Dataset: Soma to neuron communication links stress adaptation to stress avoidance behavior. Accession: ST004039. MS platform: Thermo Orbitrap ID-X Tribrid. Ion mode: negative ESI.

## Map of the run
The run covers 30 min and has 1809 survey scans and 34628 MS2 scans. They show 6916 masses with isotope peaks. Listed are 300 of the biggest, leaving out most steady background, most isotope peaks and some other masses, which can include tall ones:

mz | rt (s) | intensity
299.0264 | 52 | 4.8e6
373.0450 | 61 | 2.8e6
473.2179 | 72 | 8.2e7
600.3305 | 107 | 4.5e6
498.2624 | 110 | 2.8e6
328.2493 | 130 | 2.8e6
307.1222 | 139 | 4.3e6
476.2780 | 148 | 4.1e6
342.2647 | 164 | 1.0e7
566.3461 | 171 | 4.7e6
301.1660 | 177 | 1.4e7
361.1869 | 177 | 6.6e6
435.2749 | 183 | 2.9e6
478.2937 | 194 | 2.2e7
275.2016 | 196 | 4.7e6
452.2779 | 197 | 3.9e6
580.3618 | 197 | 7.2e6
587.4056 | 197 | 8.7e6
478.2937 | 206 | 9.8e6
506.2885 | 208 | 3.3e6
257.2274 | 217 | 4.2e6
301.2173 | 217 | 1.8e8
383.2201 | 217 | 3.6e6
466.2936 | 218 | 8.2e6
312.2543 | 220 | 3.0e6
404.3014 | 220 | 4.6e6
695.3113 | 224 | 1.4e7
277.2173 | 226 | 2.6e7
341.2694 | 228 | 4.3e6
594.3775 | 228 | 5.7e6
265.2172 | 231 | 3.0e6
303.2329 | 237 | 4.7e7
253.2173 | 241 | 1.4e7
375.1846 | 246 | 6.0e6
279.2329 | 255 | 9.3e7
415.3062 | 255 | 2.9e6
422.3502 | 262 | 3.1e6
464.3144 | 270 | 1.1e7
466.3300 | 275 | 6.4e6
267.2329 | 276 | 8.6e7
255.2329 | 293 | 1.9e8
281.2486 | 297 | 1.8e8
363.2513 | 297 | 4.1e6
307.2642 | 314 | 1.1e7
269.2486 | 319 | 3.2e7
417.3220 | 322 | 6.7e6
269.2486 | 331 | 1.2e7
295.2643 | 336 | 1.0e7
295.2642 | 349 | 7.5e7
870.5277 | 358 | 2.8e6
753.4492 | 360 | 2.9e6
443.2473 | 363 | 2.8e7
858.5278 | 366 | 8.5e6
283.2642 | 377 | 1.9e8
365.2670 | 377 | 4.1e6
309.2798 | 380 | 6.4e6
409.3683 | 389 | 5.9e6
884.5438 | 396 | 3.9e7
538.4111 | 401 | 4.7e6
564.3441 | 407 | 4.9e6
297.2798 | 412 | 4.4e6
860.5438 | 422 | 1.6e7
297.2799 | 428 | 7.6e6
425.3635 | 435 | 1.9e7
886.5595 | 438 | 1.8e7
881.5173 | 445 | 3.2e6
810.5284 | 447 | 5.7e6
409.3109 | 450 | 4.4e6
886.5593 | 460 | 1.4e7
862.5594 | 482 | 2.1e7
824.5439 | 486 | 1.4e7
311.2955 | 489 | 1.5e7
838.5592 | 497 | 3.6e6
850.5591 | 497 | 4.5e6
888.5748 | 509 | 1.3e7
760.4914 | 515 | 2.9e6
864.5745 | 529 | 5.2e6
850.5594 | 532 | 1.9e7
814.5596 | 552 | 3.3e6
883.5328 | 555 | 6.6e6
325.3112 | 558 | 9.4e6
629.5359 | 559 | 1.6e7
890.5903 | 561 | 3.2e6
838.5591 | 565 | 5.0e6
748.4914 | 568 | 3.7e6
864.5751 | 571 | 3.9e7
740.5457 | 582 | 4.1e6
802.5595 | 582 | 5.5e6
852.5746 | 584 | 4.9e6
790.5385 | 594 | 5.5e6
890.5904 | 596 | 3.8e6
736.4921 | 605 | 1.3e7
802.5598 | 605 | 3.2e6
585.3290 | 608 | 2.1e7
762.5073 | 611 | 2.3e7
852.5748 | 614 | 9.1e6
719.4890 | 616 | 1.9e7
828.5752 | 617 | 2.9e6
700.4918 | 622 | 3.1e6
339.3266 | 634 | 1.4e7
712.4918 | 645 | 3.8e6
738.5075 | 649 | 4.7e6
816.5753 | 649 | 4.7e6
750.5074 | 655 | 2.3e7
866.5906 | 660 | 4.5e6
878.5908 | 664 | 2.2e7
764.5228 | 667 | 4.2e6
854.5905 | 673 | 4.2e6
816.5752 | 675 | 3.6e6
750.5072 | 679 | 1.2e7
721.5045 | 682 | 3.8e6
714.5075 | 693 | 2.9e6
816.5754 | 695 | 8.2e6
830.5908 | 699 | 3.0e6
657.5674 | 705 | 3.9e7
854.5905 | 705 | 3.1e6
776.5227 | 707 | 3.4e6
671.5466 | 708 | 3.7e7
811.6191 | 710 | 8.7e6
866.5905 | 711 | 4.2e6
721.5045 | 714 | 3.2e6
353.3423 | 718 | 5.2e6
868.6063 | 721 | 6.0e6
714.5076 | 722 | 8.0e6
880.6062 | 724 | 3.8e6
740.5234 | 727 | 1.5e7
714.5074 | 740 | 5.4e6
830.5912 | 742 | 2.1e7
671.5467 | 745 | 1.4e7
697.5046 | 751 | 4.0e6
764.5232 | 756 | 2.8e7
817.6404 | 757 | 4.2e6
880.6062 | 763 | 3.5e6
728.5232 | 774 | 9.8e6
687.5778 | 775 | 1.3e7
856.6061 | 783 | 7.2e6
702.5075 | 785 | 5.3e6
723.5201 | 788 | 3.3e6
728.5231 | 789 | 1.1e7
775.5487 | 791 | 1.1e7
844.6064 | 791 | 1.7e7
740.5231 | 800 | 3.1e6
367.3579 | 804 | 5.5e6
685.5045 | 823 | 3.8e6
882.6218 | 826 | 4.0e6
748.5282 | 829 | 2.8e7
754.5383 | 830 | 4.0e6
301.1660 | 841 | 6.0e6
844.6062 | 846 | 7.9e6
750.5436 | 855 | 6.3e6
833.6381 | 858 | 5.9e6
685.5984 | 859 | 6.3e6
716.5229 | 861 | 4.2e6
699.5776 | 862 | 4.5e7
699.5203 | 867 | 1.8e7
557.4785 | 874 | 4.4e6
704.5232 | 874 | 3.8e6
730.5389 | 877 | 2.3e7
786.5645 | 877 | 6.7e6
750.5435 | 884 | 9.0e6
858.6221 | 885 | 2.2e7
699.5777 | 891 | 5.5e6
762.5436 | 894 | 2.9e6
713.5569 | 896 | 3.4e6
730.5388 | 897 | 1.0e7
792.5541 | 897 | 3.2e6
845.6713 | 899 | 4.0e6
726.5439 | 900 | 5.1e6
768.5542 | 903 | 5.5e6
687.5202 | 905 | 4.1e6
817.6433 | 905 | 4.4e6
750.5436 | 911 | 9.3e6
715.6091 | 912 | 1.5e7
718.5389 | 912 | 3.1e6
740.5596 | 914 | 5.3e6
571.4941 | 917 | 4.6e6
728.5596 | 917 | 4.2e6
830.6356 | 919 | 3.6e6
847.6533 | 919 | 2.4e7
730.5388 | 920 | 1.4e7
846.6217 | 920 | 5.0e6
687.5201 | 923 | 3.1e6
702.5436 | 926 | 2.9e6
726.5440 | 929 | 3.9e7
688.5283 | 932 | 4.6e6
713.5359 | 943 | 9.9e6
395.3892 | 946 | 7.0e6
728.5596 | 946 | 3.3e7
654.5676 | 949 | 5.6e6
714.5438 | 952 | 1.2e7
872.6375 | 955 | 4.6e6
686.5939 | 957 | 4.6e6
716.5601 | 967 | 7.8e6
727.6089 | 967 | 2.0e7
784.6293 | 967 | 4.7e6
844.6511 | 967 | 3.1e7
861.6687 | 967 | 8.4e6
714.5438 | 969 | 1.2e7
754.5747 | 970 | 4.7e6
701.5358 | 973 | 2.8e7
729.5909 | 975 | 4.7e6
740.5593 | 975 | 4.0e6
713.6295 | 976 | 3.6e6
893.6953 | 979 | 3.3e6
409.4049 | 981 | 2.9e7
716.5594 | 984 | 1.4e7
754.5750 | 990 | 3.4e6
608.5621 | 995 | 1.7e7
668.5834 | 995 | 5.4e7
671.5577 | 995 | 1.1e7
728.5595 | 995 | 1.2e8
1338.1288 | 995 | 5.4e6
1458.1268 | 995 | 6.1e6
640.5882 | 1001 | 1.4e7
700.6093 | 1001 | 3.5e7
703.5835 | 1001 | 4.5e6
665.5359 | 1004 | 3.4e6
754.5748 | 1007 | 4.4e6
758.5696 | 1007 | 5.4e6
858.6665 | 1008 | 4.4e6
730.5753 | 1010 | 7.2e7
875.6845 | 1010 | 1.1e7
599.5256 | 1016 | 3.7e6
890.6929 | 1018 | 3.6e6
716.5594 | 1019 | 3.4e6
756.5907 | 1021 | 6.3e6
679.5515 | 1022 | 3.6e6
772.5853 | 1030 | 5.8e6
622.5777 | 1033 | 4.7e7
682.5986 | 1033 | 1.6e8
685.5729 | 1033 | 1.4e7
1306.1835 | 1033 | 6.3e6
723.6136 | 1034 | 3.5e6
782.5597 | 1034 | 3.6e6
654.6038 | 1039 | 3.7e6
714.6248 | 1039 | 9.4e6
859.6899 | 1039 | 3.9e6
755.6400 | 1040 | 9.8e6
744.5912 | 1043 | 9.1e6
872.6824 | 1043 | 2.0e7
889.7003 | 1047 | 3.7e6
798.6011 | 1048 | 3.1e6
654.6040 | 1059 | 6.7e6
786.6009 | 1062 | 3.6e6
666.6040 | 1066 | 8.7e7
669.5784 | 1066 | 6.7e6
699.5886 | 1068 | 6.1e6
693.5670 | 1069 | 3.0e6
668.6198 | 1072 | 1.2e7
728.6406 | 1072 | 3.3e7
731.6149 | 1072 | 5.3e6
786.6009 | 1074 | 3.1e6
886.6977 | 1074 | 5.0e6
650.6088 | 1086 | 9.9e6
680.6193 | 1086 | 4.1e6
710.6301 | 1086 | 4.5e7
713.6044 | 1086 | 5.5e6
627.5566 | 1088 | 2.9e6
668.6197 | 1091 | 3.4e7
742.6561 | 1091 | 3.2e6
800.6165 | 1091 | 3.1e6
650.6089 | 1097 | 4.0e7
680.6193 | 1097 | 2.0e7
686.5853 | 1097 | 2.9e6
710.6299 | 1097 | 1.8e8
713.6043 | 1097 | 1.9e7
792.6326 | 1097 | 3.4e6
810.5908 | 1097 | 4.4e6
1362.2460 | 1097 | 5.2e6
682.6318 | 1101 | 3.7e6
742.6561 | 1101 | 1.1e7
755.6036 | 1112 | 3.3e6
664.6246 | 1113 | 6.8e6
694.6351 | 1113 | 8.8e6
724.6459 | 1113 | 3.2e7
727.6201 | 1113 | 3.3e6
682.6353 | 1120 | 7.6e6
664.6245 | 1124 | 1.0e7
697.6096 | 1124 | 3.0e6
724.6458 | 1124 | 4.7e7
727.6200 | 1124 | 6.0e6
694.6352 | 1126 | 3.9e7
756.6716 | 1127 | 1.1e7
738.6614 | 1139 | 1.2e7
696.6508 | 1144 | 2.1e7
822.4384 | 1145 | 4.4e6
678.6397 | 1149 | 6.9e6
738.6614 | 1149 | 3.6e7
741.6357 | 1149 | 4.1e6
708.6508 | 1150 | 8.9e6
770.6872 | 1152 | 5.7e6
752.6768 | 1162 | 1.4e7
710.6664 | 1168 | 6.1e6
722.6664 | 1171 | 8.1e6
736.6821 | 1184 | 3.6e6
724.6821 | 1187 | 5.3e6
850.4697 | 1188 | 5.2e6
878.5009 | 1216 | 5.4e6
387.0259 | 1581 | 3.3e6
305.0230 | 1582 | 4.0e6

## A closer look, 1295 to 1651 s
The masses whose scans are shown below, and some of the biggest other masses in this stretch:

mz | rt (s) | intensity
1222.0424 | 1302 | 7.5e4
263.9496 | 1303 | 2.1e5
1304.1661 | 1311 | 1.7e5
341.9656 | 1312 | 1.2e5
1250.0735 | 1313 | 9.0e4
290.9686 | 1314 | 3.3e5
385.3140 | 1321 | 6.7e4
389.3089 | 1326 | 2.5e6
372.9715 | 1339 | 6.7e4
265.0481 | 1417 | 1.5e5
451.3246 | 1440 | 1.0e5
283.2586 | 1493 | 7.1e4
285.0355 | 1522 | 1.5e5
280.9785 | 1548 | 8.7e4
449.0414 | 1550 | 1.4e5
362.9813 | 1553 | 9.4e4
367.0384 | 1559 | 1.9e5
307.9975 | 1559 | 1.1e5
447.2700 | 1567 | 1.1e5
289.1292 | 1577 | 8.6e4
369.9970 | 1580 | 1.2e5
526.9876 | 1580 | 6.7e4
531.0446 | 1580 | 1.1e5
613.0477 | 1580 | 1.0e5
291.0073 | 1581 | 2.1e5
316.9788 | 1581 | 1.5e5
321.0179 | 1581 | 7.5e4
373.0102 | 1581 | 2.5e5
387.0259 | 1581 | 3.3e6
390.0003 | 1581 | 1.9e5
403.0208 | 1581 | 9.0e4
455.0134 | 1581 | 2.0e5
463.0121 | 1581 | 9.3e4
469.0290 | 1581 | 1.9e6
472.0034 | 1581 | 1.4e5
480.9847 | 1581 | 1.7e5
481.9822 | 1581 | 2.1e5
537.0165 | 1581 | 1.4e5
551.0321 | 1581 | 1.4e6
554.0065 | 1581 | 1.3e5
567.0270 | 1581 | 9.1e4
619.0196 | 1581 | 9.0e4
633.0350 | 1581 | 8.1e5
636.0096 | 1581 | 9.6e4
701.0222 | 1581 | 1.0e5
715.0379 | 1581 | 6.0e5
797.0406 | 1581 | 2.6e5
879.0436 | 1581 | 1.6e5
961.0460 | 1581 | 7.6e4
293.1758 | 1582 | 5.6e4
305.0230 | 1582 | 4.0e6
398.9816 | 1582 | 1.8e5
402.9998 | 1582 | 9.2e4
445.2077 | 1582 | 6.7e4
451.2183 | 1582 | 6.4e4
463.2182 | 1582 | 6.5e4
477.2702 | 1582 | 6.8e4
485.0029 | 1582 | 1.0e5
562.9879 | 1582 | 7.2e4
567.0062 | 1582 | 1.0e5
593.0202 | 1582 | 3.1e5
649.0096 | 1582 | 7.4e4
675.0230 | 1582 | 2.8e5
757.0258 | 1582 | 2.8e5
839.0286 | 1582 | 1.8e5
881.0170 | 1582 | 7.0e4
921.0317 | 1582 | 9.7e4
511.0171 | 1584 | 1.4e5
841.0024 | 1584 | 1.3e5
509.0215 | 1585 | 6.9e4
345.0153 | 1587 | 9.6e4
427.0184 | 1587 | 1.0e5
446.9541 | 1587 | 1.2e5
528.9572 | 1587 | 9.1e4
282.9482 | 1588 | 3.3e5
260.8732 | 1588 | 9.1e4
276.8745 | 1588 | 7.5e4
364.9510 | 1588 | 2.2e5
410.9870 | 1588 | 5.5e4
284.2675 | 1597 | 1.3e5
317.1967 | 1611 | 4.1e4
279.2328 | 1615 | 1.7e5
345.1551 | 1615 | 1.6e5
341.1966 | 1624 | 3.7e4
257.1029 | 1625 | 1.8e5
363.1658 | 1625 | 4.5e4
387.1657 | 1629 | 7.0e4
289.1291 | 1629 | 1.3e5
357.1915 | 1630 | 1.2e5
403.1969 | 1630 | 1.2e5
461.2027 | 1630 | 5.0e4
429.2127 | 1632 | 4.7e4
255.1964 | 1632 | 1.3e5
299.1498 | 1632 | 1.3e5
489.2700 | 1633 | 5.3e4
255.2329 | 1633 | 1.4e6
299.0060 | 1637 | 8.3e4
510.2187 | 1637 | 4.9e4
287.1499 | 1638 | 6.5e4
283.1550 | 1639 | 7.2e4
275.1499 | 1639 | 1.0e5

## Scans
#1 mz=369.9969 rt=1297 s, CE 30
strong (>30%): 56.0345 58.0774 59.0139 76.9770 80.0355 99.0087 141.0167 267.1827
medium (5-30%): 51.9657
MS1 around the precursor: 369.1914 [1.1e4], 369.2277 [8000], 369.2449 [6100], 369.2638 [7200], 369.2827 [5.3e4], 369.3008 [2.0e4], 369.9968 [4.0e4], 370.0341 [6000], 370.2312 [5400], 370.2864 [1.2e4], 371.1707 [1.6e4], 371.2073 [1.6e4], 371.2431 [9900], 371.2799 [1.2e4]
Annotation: Ion formula probably C13H6F6NO3S-. This scan alone may not settle the call. The spectrum may be mixed.

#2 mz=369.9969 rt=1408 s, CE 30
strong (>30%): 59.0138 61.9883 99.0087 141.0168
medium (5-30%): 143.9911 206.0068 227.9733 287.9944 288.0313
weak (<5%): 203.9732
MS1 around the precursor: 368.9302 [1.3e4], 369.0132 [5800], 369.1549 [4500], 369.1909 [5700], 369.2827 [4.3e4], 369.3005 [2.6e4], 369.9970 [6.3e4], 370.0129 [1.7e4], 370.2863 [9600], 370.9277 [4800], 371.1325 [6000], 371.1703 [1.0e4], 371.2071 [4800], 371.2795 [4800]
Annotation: Probably not a sample metabolite as such: magnesium adduct ion, MgC16H9NO6Cl-. (p = 0.51) The spectrum may be mixed.

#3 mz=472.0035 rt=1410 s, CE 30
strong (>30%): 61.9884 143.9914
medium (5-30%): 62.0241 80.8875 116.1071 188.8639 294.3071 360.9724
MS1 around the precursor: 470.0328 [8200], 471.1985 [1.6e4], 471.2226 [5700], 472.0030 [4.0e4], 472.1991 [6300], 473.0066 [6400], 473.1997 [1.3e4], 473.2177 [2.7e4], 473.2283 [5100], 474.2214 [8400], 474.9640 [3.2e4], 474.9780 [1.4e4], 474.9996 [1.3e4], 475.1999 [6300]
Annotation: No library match. Ranked ion formulas (unconfirmed): C13H14NO16S-, score 0.37.

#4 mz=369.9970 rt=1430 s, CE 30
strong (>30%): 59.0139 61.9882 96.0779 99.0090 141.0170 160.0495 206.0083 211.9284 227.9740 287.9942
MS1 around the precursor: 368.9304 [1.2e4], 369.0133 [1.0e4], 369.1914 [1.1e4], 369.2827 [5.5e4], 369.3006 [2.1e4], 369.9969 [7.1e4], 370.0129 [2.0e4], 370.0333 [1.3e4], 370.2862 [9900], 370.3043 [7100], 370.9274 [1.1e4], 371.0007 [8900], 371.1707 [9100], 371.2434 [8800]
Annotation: Probably not a sample metabolite as such: magnesium adduct ion, MgC16H9NO6Cl-. (p = 0.51) The spectrum may be mixed.

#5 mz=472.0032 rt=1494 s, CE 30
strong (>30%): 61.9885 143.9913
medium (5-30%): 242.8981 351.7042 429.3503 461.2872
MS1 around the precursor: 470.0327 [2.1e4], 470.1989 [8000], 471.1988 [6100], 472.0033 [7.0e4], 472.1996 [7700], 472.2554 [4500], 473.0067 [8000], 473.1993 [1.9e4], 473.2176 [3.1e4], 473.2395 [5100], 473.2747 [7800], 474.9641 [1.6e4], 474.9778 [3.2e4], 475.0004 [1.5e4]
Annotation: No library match. Ranked ion formulas (unconfirmed): C13H14NO16S-, score 0.44.

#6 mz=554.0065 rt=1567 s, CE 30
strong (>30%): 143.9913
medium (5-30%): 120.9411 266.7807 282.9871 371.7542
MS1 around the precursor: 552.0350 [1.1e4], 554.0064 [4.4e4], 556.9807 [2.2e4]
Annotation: Reads as inorganic or metal-containing ion. (p = 0.65)

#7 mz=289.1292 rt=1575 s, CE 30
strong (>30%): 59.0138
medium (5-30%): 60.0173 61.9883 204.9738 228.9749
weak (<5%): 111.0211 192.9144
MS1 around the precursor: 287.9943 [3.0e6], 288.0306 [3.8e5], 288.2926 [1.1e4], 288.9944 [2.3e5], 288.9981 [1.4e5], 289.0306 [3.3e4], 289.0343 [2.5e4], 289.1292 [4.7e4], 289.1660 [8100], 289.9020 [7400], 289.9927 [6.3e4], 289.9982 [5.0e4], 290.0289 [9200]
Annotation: The ion is C13H21O7-. This scan alone may not settle the call. (p = 0.94) The spectrum may be mixed.
Peak assignments:
  59.0138 C2H3O2-

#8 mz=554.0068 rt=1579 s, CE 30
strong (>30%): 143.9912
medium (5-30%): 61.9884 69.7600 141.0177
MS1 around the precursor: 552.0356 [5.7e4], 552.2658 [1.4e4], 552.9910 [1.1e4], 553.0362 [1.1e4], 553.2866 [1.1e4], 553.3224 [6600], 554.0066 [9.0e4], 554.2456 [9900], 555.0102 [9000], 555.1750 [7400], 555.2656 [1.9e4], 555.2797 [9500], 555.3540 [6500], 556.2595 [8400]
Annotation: Probably not a sample metabolite as such: salt cluster ion, C12H18NO15Na6-. (p = 0.66)

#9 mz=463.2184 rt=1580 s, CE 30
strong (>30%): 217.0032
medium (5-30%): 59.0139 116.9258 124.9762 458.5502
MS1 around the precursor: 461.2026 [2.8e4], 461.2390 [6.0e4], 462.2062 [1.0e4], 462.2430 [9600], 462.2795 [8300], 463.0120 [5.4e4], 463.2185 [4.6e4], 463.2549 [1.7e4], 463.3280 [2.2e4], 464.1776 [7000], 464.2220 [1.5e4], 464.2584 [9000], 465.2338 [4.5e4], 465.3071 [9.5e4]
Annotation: Ion formula probably C21H35O11-. This ion alone may not settle the call. Some main peaks are unassigned, so the spectrum may be mixed. The spectrum may be mixed.

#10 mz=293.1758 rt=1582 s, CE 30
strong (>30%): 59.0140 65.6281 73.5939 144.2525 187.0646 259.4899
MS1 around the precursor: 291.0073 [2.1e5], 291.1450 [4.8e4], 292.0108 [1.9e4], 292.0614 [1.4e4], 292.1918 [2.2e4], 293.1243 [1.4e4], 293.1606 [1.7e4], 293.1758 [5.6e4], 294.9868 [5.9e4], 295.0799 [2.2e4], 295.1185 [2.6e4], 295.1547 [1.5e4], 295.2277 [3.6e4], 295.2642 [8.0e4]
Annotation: The ion is C17H25O4-. This scan alone may not settle the call. Some main peaks are unassigned, so the spectrum may be mixed.

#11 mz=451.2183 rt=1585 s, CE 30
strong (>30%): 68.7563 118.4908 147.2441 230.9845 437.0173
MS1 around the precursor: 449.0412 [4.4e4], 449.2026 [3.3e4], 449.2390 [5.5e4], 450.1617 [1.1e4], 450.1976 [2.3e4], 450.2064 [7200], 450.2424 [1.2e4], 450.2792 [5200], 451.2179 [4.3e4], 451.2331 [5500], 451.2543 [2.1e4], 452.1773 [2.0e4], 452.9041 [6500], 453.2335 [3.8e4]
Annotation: Ion formula probably C20H35O11-. This ion alone may not settle the call. Some main peaks are unassigned, so the spectrum may be mixed.

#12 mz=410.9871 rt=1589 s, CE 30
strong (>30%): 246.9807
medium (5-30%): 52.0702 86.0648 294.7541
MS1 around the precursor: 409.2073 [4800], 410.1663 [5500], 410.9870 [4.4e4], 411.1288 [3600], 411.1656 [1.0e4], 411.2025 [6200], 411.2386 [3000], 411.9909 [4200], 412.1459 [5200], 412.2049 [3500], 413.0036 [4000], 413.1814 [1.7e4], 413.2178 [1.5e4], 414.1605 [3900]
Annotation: Reads as inorganic or metal-containing ion. (p = 0.65)

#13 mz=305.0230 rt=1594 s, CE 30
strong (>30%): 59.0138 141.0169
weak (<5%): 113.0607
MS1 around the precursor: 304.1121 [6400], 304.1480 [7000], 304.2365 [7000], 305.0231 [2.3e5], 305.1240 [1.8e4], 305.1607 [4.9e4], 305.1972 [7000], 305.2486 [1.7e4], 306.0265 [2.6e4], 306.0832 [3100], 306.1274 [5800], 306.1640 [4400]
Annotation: Probably not a sample metabolite as such: salt cluster ion, C8H12O8Na3-. (p = 0.97)

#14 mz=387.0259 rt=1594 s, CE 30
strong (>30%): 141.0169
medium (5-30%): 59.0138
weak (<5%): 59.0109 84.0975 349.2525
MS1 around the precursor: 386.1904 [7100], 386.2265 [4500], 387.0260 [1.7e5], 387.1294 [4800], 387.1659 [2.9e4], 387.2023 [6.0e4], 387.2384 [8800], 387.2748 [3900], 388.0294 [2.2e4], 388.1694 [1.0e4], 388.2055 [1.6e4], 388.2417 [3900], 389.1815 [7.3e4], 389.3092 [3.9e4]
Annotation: Probably not a sample metabolite as such: salt cluster ion, C10H15O10Na4-. (p = 0.82)

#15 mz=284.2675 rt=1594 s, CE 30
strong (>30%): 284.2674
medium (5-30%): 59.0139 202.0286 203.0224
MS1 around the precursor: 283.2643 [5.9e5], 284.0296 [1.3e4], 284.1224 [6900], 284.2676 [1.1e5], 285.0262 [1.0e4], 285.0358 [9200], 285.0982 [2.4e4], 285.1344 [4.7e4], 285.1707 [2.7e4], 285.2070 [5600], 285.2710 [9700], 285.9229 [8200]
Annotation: Ion formula probably C18H35O2-. The selected precursor is its M+1 isotope peak.

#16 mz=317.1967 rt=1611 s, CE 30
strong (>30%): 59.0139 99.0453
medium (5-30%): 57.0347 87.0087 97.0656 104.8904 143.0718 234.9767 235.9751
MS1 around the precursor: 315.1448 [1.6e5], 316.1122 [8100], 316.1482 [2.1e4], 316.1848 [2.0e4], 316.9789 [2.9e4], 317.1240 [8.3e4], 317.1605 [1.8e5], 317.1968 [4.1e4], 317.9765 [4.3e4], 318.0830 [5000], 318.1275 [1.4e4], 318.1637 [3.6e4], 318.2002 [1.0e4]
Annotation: Ion formula probably C16H29O6-. (p = 0.61) The spectrum may be mixed.
Peak assignments:
  57.0347 C3H5O-
  59.0139 C2H3O2-
  87.0087 C3H3O3-
  97.0656 C6H9O-
  99.0453 C5H7O2-
  143.0718 C7H11O3-

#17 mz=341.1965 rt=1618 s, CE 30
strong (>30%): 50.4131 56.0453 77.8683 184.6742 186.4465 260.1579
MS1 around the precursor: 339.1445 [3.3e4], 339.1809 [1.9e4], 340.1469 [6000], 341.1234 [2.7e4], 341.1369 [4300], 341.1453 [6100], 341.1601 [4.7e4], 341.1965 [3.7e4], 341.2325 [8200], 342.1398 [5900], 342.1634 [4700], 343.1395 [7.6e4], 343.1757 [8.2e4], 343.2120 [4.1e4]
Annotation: Ion formula probably C18H29O6-. This scan alone may not settle the call. Some main peaks are unassigned, so the spectrum may be mixed. The spectrum may be mixed.

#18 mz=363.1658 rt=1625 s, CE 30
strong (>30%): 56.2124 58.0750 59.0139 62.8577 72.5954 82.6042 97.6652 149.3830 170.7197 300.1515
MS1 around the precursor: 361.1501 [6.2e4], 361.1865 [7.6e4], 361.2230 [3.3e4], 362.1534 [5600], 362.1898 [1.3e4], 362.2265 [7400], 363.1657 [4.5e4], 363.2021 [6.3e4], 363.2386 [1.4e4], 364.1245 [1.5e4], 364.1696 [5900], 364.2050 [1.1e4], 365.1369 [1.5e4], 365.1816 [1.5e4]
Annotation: Ion formula probably C16H27O9-. Some main peaks are unassigned, so the spectrum may be mixed. The spectrum may be mixed.

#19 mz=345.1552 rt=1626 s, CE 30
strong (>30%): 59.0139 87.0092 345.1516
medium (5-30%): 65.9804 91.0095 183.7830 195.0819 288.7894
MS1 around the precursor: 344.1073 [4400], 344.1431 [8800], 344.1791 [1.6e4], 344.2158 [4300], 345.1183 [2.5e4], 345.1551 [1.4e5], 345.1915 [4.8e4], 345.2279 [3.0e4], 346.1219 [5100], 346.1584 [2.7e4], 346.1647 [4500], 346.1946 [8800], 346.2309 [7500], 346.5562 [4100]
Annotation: The ion is C16H25O8-. This scan alone may not settle the call. (p = 0.94).
Peak assignments:
  59.0139 C2H3O2-
  87.0092 C3H3O3-
  195.0819 C14H11O-
  345.1516 C16H25O8- (precursor)

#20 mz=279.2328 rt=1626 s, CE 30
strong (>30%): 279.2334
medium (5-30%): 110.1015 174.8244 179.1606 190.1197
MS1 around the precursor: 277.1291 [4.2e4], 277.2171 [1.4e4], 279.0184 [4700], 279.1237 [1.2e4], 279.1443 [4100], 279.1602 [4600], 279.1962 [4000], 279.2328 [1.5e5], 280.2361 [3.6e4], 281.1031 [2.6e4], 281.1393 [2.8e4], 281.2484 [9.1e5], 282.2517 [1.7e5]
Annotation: The ion is C18H31O2-. This scan alone may not settle the call.

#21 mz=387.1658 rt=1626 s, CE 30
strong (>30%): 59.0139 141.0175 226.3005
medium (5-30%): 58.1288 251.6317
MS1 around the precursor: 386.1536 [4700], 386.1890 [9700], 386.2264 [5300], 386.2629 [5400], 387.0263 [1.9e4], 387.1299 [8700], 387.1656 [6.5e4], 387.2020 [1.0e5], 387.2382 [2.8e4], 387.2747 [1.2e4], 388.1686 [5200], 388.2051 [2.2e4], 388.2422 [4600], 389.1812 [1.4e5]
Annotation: Ion formula probably C18H27O9-. This scan alone may not settle the call. Some main peaks are unassigned, so the spectrum may be mixed. The spectrum may be mixed.

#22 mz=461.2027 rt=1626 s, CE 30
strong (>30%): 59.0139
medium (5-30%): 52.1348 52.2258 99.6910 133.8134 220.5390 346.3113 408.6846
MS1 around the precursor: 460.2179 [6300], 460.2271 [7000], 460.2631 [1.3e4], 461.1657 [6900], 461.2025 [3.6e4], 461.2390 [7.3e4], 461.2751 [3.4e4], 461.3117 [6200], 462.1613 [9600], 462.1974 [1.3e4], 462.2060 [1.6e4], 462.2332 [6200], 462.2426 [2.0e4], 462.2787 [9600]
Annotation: Ion formula probably C21H33O11-. This scan alone may not settle the call. Some main peaks are unassigned, so the spectrum may be mixed. The spectrum may be mixed.

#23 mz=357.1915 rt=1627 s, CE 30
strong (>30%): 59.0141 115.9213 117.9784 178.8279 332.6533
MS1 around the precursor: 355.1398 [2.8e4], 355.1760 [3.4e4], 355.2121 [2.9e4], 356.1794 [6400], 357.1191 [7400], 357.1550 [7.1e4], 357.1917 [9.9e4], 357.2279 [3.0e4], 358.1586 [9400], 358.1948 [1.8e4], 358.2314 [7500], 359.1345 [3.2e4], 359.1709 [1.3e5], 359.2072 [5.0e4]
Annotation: Ion formula probably C18H29O7-. Some main peaks are unassigned, so the spectrum may be mixed. The spectrum may be mixed.

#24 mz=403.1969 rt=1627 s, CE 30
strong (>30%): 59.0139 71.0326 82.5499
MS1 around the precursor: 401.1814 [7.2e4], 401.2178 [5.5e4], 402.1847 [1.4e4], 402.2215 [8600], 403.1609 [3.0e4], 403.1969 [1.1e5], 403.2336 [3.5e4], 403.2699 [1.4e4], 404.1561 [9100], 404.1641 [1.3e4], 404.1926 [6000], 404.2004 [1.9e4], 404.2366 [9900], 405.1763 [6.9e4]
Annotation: The ion is C19H31O9-. This scan alone may not settle the call. (p = 0.95).
Peak assignments:
  59.0139 C2H3O2-

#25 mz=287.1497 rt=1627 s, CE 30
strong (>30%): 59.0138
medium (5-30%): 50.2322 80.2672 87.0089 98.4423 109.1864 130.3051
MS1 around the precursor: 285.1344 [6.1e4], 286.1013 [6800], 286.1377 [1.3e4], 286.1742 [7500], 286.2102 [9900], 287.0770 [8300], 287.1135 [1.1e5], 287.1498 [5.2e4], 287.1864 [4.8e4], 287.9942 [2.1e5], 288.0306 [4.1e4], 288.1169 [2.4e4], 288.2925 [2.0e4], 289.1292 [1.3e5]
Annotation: C14H23O6-; most likely C13H22O4 as [M+HCOO]-. No structure assigned. (p = 0.75) The spectrum may be mixed.
Peak assignments:
  59.0138 C2H3O2-
  87.0089 C3H3O3-

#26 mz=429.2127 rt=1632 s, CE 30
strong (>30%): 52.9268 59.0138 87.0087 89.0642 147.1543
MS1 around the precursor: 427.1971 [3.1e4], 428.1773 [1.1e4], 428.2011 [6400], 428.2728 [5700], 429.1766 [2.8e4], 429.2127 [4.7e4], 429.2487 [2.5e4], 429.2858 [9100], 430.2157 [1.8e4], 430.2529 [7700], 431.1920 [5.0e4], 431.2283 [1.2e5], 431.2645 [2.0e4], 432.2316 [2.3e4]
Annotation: Ion formula probably C21H33O9-. This scan alone may not settle the call. (p = 0.73) The spectrum may be mixed.
Peak assignments:
  59.0138 C2H3O2-
  87.0087 C3H3O3-

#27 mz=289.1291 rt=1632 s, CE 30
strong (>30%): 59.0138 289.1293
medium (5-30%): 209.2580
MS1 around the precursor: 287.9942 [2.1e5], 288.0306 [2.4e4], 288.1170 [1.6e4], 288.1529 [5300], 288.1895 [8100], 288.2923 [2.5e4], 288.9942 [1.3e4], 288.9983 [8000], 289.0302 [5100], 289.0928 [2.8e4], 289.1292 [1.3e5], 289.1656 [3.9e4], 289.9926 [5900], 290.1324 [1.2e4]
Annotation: The ion is C13H21O7-. This scan alone may not settle the call. (p = 0.96).
Peak assignments:
  59.0138 C2H3O2-
  289.1293 C13H21O7- (precursor)

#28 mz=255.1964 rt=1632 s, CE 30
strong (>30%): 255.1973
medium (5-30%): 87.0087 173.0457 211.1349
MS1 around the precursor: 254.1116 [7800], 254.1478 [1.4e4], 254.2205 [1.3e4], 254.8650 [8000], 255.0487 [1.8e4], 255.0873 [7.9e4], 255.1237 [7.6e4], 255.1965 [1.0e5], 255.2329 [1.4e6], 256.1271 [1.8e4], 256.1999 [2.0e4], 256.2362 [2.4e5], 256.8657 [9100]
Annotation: Ion formula probably C15H27O3-. (p = 0.81) The spectrum may be mixed.
Peak assignments:
  87.0087 C3H3O3-
  211.1349 C12H19O3- loss of C3H8
  255.1973 C15H27O3- (precursor)

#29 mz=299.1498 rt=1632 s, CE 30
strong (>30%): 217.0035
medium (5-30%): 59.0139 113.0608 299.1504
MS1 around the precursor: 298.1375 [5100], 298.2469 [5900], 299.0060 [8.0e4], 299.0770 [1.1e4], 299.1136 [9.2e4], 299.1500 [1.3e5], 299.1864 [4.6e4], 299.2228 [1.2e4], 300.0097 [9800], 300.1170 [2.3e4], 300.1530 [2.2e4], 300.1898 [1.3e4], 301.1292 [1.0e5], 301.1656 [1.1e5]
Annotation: Ion formula probably C15H23O6-. This ion alone may not settle the call. Some main peaks are unassigned, so the spectrum may be mixed. The spectrum may be mixed.

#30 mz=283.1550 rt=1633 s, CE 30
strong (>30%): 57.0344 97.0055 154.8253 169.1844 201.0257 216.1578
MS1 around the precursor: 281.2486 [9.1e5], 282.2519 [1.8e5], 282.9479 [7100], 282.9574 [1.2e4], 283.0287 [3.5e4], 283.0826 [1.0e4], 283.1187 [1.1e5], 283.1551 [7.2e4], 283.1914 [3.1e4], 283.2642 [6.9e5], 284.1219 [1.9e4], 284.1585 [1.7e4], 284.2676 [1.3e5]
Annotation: Ion formula probably C15H23O5-. This scan alone may not settle the call. The spectrum may be mixed.

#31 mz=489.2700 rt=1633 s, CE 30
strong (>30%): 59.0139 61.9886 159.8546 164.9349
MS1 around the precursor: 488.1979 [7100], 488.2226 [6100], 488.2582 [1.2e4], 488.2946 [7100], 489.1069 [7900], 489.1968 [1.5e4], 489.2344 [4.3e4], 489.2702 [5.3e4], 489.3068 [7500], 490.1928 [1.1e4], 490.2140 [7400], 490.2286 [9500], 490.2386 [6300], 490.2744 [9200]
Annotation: Ion formula probably C24H41O10-. This scan alone may not settle the call. Some main peaks are unassigned, so the spectrum may be mixed. The spectrum may be mixed.

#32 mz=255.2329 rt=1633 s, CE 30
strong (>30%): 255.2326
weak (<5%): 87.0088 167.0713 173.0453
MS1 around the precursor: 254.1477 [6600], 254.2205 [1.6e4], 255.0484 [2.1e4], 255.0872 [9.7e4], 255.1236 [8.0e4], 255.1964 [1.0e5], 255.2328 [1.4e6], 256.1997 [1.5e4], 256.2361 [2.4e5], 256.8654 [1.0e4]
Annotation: The ion is C16H31O2-. This scan alone may not settle the call.

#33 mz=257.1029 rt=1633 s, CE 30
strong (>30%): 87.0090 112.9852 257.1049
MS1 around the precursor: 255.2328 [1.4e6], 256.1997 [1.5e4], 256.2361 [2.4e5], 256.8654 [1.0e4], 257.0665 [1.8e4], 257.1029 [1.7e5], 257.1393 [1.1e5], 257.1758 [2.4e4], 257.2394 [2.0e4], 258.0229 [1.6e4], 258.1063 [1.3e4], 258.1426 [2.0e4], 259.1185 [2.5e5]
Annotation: The ion is C12H17O6-. This scan alone may not settle the call. (p = 0.95) The spectrum may be mixed.
Peak assignments:
  87.0090 C3H3O3-
  257.1049 C12H17O6- (precursor)

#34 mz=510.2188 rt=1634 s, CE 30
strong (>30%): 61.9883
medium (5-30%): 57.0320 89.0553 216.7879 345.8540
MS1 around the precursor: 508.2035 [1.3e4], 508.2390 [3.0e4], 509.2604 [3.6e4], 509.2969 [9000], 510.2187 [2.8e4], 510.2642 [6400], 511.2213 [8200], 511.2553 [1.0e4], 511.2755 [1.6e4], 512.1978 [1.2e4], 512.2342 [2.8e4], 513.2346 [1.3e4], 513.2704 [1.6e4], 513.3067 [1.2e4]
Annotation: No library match. Ranked ion formulas (unconfirmed): C21H36NO13-, score 0.25.

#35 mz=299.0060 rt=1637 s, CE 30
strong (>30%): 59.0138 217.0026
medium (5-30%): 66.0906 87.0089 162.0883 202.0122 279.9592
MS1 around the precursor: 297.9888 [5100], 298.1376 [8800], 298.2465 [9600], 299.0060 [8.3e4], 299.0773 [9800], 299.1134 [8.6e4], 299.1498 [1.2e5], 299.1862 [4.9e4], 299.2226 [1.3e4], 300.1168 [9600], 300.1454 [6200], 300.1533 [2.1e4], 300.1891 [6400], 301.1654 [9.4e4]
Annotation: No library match. No formula scored well. The spectrum may be mixed.

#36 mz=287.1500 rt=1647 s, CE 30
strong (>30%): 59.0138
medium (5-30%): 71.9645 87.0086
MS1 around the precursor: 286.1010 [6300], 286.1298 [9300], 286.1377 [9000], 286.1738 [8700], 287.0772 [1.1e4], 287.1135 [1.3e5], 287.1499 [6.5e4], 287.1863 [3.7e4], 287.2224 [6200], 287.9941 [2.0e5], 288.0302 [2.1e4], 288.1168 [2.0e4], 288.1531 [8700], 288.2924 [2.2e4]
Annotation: The ion is C14H23O6-. (p = 0.98).
Peak assignments:
  59.0138 C2H3O2-
  87.0086 C3H3O3-

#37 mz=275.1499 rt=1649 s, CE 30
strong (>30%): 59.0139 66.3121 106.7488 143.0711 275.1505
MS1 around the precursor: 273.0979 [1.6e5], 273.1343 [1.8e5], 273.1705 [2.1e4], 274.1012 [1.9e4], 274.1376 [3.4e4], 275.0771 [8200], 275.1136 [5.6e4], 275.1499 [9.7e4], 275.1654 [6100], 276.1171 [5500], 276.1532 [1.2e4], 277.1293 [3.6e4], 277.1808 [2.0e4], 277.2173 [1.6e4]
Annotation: The ion is C13H23O6-. (p = 0.99).
Peak assignments:
  59.0139 C2H3O2-
  143.0711 C7H11O3-
  275.1505 C13H23O6- (precursor)

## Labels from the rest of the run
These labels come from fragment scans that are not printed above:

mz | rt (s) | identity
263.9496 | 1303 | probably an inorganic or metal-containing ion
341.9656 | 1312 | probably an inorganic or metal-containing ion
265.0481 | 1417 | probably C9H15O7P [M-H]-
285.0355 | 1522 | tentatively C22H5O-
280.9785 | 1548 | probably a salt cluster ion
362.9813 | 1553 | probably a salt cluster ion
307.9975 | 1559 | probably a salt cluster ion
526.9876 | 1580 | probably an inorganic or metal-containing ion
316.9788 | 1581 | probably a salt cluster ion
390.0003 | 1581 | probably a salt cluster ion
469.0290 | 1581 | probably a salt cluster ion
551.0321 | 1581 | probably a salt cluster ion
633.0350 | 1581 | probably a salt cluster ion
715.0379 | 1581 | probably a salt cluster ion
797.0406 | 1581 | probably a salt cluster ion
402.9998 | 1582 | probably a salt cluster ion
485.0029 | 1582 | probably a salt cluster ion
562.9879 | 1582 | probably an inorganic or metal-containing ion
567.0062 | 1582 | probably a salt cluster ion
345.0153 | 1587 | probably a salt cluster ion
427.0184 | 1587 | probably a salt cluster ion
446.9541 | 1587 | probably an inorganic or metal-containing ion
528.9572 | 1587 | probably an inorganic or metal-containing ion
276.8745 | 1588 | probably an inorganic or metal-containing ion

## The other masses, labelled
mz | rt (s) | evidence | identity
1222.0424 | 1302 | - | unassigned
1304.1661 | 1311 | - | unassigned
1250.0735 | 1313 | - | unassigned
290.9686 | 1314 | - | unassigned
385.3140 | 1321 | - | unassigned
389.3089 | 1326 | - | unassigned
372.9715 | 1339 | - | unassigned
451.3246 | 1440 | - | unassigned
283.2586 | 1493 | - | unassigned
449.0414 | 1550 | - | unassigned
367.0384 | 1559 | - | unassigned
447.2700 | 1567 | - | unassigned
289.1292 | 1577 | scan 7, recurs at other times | probably C13H21O7- (the spectrum may be mixed) (perhaps background, or a peak's tail)
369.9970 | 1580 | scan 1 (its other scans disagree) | tentatively C13H6F6NO3S- (the spectrum may be mixed)
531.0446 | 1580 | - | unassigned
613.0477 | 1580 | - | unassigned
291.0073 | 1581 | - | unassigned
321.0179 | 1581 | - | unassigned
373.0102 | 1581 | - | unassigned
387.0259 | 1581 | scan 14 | probably a salt cluster ion
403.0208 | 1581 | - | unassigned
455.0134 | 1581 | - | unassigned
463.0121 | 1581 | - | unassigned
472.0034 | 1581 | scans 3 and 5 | unassigned
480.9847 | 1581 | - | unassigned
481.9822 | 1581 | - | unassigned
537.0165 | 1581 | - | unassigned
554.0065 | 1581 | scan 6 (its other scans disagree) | probably an inorganic or metal-containing ion
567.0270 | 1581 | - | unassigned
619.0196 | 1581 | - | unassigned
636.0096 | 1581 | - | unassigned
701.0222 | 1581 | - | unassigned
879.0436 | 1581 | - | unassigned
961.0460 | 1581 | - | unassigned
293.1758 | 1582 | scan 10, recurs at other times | probably C17H25O4- (the spectrum may be mixed) (perhaps background, or a peak's tail)
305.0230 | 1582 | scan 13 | probably a salt cluster ion
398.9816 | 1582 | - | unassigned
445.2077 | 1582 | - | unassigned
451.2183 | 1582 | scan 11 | tentatively C20H35O11- (the spectrum may be mixed)
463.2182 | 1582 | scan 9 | tentatively C21H35O11- (the spectrum may be mixed)
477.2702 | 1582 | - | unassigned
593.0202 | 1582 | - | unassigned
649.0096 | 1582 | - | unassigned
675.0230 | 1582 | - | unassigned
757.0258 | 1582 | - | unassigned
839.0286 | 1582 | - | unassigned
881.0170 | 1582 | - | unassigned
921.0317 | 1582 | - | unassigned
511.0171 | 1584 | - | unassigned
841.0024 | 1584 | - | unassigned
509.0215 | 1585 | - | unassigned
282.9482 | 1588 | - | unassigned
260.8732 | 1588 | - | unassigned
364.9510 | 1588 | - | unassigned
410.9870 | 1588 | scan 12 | probably an inorganic or metal-containing ion
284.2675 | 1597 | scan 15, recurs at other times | perhaps an isotope peak of C18H35O2- (perhaps background, or a peak's tail)
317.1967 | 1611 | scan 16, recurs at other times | tentatively C16H29O6- (the spectrum may be mixed) (perhaps background, or a peak's tail)
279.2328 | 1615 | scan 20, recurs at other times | probably C18H31O2- (perhaps background, or a peak's tail)
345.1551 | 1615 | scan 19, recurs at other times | probably C16H25O8- (perhaps background, or a peak's tail)
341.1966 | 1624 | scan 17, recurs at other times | tentatively C18H29O6- (the spectrum may be mixed) (perhaps background, or a peak's tail)
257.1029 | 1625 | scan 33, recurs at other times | probably C12H17O6- (the spectrum may be mixed) (perhaps background, or a peak's tail)
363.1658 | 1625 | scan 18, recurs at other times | tentatively C16H27O9- (the spectrum may be mixed) (perhaps background, or a peak's tail)
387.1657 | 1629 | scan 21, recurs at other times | tentatively C18H27O9- (the spectrum may be mixed) (perhaps background, or a peak's tail)
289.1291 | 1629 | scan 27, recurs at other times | probably C13H21O7- (perhaps background, or a peak's tail)
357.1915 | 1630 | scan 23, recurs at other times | tentatively C18H29O7- (the spectrum may be mixed) (perhaps background, or a peak's tail)
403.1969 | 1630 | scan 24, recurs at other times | probably C19H31O9- (perhaps background, or a peak's tail)
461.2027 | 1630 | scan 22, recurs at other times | tentatively C21H33O11- (the spectrum may be mixed) (perhaps background, or a peak's tail)
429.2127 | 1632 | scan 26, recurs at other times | tentatively C21H33O9- (the spectrum may be mixed) (perhaps background, or a peak's tail)
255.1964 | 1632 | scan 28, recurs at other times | tentatively C15H27O3- (the spectrum may be mixed) (perhaps background, or a peak's tail)
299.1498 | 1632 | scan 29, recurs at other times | tentatively C15H23O6- (the spectrum may be mixed) (perhaps background, or a peak's tail)
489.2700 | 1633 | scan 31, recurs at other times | tentatively C24H41O10- (the spectrum may be mixed) (perhaps background, or a peak's tail)
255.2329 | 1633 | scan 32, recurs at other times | probably C16H31O2- (perhaps background, or a peak's tail)
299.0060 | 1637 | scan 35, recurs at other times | unassigned (perhaps background, or a peak's tail)
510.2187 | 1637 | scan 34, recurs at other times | unassigned (perhaps background, or a peak's tail)
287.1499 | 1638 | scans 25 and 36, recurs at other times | probably C13H22O4 [M+HCOO]- (the spectrum may be mixed) (perhaps background, or a peak's tail)
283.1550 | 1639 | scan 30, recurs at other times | tentatively C15H23O5- (the spectrum may be mixed) (perhaps background, or a peak's tail)
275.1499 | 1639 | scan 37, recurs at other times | C13H23O6- (perhaps background, or a peak's tail)